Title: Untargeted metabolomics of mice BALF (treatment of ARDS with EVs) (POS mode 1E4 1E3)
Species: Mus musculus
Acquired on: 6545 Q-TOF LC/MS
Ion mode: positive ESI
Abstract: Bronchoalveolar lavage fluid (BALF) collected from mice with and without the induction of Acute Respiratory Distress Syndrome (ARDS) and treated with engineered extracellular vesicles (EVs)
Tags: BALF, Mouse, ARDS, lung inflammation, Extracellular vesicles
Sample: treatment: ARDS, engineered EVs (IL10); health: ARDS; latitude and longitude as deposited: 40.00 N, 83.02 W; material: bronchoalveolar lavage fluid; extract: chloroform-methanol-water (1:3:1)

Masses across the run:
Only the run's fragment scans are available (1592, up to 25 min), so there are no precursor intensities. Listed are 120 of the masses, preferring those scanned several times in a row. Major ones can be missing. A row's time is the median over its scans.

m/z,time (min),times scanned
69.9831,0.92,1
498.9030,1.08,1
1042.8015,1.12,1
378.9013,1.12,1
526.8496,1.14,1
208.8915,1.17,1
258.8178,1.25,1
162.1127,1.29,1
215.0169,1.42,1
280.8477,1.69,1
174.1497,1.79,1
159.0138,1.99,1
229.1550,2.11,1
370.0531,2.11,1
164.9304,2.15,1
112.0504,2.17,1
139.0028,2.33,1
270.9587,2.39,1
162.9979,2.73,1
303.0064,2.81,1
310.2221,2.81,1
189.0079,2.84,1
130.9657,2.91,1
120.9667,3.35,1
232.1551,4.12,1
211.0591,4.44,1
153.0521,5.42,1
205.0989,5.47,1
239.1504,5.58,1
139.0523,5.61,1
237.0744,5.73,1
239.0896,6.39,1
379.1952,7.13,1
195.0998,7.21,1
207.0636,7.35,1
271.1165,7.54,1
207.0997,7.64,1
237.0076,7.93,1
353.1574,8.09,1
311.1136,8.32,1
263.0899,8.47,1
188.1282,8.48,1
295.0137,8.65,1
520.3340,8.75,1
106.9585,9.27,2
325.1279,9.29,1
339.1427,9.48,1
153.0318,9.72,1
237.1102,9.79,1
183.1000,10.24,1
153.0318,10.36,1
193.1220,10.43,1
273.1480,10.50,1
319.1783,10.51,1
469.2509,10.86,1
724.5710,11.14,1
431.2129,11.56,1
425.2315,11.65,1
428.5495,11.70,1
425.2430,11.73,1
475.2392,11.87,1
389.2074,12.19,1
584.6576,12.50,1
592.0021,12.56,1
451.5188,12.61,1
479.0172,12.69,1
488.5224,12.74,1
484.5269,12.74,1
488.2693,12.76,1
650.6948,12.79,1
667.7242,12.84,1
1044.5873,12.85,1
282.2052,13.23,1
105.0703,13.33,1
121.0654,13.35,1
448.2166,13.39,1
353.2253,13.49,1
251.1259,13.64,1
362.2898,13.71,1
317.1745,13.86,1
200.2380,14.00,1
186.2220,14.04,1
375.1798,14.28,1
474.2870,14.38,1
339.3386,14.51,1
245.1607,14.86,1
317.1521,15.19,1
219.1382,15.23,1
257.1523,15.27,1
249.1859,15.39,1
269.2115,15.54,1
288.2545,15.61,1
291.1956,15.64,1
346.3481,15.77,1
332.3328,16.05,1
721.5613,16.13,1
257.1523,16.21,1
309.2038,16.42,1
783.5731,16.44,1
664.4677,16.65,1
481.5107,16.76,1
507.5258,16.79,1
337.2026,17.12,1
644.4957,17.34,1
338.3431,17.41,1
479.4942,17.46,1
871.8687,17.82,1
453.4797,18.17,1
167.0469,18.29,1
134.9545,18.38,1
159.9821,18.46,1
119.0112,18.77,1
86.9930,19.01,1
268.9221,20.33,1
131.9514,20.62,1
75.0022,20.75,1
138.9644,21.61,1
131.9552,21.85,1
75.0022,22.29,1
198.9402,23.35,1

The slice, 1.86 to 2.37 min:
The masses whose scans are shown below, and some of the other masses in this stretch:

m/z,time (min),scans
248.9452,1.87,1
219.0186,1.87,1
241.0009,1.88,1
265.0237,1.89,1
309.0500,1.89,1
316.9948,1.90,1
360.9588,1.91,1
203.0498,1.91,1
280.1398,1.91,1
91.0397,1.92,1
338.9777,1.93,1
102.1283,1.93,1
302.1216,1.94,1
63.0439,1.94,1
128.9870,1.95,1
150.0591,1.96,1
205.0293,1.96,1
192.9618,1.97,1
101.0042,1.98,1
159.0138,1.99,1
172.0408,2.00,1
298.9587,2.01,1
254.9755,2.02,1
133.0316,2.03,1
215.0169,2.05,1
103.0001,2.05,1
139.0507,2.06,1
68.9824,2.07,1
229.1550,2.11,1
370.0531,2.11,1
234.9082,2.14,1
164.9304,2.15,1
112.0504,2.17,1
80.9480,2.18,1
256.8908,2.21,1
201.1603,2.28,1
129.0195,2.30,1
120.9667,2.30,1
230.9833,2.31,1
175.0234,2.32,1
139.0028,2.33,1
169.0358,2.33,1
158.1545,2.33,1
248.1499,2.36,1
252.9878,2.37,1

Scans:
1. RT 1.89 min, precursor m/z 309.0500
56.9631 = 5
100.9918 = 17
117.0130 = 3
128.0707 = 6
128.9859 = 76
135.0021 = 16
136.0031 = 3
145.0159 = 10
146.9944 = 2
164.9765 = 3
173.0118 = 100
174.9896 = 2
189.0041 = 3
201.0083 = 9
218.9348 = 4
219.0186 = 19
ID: Neutral losses: C6H12O6 to 128.9859.

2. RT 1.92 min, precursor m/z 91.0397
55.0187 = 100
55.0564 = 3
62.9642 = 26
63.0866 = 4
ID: C3H7O3+; most likely C3H6O3 as [M+H]+. No structure assigned. Confidence 0.99.
Chance of each structure for C3H6O3 [M+H]+:
- Lactic acid, CC(O)C(=O)O: 0.09
- 3-hydroxypropionic acid, O=C(O)CCO: 0.05
- Glyceraldehyde, O=CC(O)CO: 0.05
- cyclopropane-1,2,3-triol, OC1C(O)C1O (in silico): 0.03
- other: 0.78

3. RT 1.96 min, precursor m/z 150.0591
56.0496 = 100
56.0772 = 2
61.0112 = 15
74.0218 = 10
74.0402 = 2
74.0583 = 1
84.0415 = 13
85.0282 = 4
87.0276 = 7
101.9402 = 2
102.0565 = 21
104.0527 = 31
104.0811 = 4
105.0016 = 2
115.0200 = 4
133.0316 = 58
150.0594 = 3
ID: Fragments: 133.0316 C5H9O2S+, 56.0496 C3H6N+. [M+H]+ of Methionine (C5H11NO2S); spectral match. CSCCC(N)C(=O)O. (Organic acids and derivatives / Carboxylic acids and derivatives)

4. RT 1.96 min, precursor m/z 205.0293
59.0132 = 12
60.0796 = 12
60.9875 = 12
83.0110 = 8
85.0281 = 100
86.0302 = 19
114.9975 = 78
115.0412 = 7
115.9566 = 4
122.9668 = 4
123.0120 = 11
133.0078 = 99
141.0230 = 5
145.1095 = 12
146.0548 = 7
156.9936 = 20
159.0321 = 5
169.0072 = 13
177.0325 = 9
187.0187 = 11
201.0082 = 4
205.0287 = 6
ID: Neutral losses: H2O to 187.0187, 2 H2O to 169.0072.

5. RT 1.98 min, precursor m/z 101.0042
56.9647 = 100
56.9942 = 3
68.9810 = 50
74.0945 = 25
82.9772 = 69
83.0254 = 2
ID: Reads as inorganic or metal-containing ion. Confidence 0.80.

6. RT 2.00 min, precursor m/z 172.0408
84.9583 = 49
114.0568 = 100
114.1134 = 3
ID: Appears at about the same time as scan 3, and the two masses fit one molecule, C5H11NO2S, as [M+H]+ there and [M+Na]+ here. The ion is then C5H11NNaO2S+.

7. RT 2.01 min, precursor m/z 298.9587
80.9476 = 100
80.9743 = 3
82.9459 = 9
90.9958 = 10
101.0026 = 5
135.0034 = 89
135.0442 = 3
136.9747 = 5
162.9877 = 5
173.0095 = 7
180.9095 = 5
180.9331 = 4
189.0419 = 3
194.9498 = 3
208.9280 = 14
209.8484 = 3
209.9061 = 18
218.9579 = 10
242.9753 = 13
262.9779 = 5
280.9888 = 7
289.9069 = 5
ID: Reads as inorganic or metal-containing ion. This scan alone may not settle the call. Confidence 0.78.

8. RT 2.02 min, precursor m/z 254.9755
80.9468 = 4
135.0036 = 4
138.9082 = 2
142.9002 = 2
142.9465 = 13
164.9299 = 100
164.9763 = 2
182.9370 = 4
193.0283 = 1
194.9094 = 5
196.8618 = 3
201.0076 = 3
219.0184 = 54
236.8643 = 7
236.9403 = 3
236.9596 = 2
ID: Reads as inorganic or metal-containing ion. Confidence 0.80.

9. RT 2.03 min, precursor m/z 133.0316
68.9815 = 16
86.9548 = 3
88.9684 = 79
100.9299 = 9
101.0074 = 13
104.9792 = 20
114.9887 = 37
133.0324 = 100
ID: Ion formula probably C5H9O2S+. This scan alone may not settle the call.

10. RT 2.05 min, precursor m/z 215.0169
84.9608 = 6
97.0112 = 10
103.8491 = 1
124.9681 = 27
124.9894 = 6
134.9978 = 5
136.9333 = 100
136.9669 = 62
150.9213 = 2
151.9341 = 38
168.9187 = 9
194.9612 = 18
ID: Reads as inorganic or metal-containing ion. Confidence 0.65.

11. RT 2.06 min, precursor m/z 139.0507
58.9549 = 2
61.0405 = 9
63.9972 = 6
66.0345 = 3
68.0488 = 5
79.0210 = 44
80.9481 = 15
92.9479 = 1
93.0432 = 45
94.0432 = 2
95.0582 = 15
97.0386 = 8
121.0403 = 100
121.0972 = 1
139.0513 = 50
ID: Neutral losses: H2O to 121.0403. Assigned ions: 121.0403 C6H5N2O+, 68.0488 C4H6N+. [M+H]+ of C6H6N2O2, probably Urocanic acid, O=C(O)C=Cc1cnc[nH]1.

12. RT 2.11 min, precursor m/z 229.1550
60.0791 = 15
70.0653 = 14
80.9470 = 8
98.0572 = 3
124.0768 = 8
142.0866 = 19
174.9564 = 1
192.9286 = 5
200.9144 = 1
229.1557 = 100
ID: Fragment formulas: 142.0866 C7H12NO2+, 70.0653 C4H8N+. Ion formula C11H21N2O3+; adduct and structure open. Confidence 1.00. Likely class: Carboxylic acids and derivatives.

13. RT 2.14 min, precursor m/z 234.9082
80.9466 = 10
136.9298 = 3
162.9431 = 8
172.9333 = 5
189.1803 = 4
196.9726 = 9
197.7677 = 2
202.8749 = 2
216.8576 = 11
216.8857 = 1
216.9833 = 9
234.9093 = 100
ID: Reads as inorganic or metal-containing ion. Confidence 0.65.

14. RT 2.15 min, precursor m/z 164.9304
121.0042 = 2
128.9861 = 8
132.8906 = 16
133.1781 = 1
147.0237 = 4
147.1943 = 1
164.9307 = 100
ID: Reads as inorganic or metal-containing ion. This scan alone may not settle the call. Confidence 0.77.

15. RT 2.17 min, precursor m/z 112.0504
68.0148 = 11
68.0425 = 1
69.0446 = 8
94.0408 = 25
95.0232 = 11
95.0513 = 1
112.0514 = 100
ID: Neutral losses: NH3 to 95.0232, H2O to 94.0408, HNCO to 69.0446. [M+H]+ of C4H5N3O, probably Cytosine, N=c1ccnc(O)[nH]1. Confidence 0.85. Likely class: Diazines. This scan alone may not settle the call.
Chance of each structure for C4H5N3O [M+H]+:
- Cytosine, N=c1ccnc(O)[nH]1: 0.85
- other: 0.15

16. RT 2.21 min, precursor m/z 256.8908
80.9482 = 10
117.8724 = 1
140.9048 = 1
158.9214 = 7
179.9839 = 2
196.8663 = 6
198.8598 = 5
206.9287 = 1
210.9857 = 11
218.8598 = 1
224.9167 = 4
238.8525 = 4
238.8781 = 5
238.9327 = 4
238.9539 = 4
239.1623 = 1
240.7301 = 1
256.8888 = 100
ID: Reads as inorganic or metal-containing ion. Confidence 0.65.

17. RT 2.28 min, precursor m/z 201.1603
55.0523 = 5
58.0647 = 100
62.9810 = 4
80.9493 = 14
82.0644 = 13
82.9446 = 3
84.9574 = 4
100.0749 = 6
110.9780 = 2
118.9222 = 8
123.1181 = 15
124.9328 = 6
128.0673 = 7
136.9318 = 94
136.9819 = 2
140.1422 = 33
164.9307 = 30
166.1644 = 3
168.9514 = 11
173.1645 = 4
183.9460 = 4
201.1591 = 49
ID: Ion formula probably C10H21N2O2+. This scan alone may not settle the call.

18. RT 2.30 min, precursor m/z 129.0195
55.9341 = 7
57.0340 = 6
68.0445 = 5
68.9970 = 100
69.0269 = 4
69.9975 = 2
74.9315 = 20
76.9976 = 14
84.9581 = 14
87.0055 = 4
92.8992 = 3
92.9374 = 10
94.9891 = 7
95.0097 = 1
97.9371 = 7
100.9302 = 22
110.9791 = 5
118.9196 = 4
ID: Neutral losses: C2H4O2 to 68.9970.

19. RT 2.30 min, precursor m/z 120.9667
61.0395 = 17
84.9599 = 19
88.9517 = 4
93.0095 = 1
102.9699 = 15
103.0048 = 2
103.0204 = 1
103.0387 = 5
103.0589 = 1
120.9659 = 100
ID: Reads as inorganic or metal-containing ion. Confidence 0.80.

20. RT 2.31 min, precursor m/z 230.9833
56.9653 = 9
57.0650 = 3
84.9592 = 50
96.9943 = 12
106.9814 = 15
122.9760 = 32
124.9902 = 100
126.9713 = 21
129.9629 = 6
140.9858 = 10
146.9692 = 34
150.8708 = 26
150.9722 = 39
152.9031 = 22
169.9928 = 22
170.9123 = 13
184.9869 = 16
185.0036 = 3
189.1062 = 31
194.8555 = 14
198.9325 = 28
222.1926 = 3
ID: Reads as inorganic or metal-containing ion. Confidence 0.65.

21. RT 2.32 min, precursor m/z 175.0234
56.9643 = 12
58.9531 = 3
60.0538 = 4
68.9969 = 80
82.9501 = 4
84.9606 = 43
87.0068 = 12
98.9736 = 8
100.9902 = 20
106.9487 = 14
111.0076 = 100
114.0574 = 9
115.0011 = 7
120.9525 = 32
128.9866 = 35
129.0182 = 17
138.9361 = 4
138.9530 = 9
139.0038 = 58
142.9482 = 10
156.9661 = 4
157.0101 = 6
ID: Neutral losses: CH2O2 to 129.0182, CH2O2 + H2O to 111.0076.

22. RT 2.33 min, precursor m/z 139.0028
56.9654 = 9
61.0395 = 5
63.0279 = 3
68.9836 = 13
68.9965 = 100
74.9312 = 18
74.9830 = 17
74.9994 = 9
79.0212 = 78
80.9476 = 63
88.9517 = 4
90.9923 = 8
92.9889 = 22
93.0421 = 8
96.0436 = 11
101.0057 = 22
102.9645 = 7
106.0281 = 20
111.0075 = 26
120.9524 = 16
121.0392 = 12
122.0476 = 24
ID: Neutral losses: CO to 111.0075. Ion formula C6H3O4+; adduct and structure open. This scan alone may not settle the call. Much of the strong signal is not assigned to this ion.

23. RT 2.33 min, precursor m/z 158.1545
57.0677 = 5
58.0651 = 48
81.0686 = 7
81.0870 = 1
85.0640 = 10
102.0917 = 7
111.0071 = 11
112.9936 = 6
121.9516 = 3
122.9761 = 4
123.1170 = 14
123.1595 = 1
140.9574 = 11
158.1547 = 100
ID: Neutral losses: H2O + NH3 to 123.1170, C4H8 to 102.0917. C9H20NO+; most likely C9H19NO as [M+H]+. No structure assigned. This scan alone may not settle the call. Confidence 0.90.
Chance of each structure for C9H19NO [M+H]+:
- 2,2,6,6-Tetramethyl-4-piperidinol, CC1(C)CC(O)CC(C)(C)N1: 0.37
- other: 0.63

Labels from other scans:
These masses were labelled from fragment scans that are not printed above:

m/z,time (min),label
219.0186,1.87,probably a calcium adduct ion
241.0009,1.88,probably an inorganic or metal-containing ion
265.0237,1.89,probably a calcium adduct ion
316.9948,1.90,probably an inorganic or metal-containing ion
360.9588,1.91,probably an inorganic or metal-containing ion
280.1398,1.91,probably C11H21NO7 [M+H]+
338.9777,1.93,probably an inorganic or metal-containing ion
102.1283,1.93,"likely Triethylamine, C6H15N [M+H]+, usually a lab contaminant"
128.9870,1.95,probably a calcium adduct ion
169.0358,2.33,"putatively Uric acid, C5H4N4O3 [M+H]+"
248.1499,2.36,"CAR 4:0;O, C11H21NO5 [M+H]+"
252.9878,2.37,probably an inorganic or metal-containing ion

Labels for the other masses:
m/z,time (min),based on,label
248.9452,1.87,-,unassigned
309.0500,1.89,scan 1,unassigned
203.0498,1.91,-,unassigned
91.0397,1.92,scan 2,probably C3H6O3 [M+H]+
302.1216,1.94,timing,probably [M+Na]+ of the molecule that gives 280.1398 (C11H21NO7)
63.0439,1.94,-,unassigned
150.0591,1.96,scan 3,"putatively Methionine, C5H11NO2S [M+H]+"
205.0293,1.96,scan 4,unassigned
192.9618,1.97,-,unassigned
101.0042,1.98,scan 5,probably an inorganic or metal-containing ion
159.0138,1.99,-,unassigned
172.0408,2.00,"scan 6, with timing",probably [M+Na]+ of the molecule that gives 150.0591 (putatively Methionine)
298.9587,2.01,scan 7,probably an inorganic or metal-containing ion
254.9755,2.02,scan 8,probably an inorganic or metal-containing ion
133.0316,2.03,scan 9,tentatively C5H9O2S+
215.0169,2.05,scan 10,probably an inorganic or metal-containing ion
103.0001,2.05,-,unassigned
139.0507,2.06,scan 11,"likely Urocanic acid, C6H6N2O2 [M+H]+"
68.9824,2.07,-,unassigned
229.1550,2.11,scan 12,C11H21N2O3+
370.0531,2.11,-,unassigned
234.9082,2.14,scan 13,probably an inorganic or metal-containing ion
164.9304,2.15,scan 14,probably an inorganic or metal-containing ion
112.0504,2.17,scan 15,"likely Cytosine, C4H5N3O [M+H]+"
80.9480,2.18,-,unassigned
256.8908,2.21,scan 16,probably an inorganic or metal-containing ion
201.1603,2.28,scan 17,tentatively C10H21N2O2+
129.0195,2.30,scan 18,unassigned
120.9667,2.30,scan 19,probably an inorganic or metal-containing ion
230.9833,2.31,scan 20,probably an inorganic or metal-containing ion
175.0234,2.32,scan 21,unassigned
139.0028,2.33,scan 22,probably C6H3O4+ (the spectrum may be mixed)
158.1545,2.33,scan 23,probably C9H19NO [M+H]+

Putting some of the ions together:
- At 1.91 min, 2 masses probably come from one molecule, C11H21NO7: 280.1398 [M+H]+ and 302.1216 [M+Na]+.
- At 1.96 min, 2 masses probably come from one molecule, putatively Methionine (C5H11NO2S): 150.0591 [M+H]+ and 172.0408 [M+Na]+.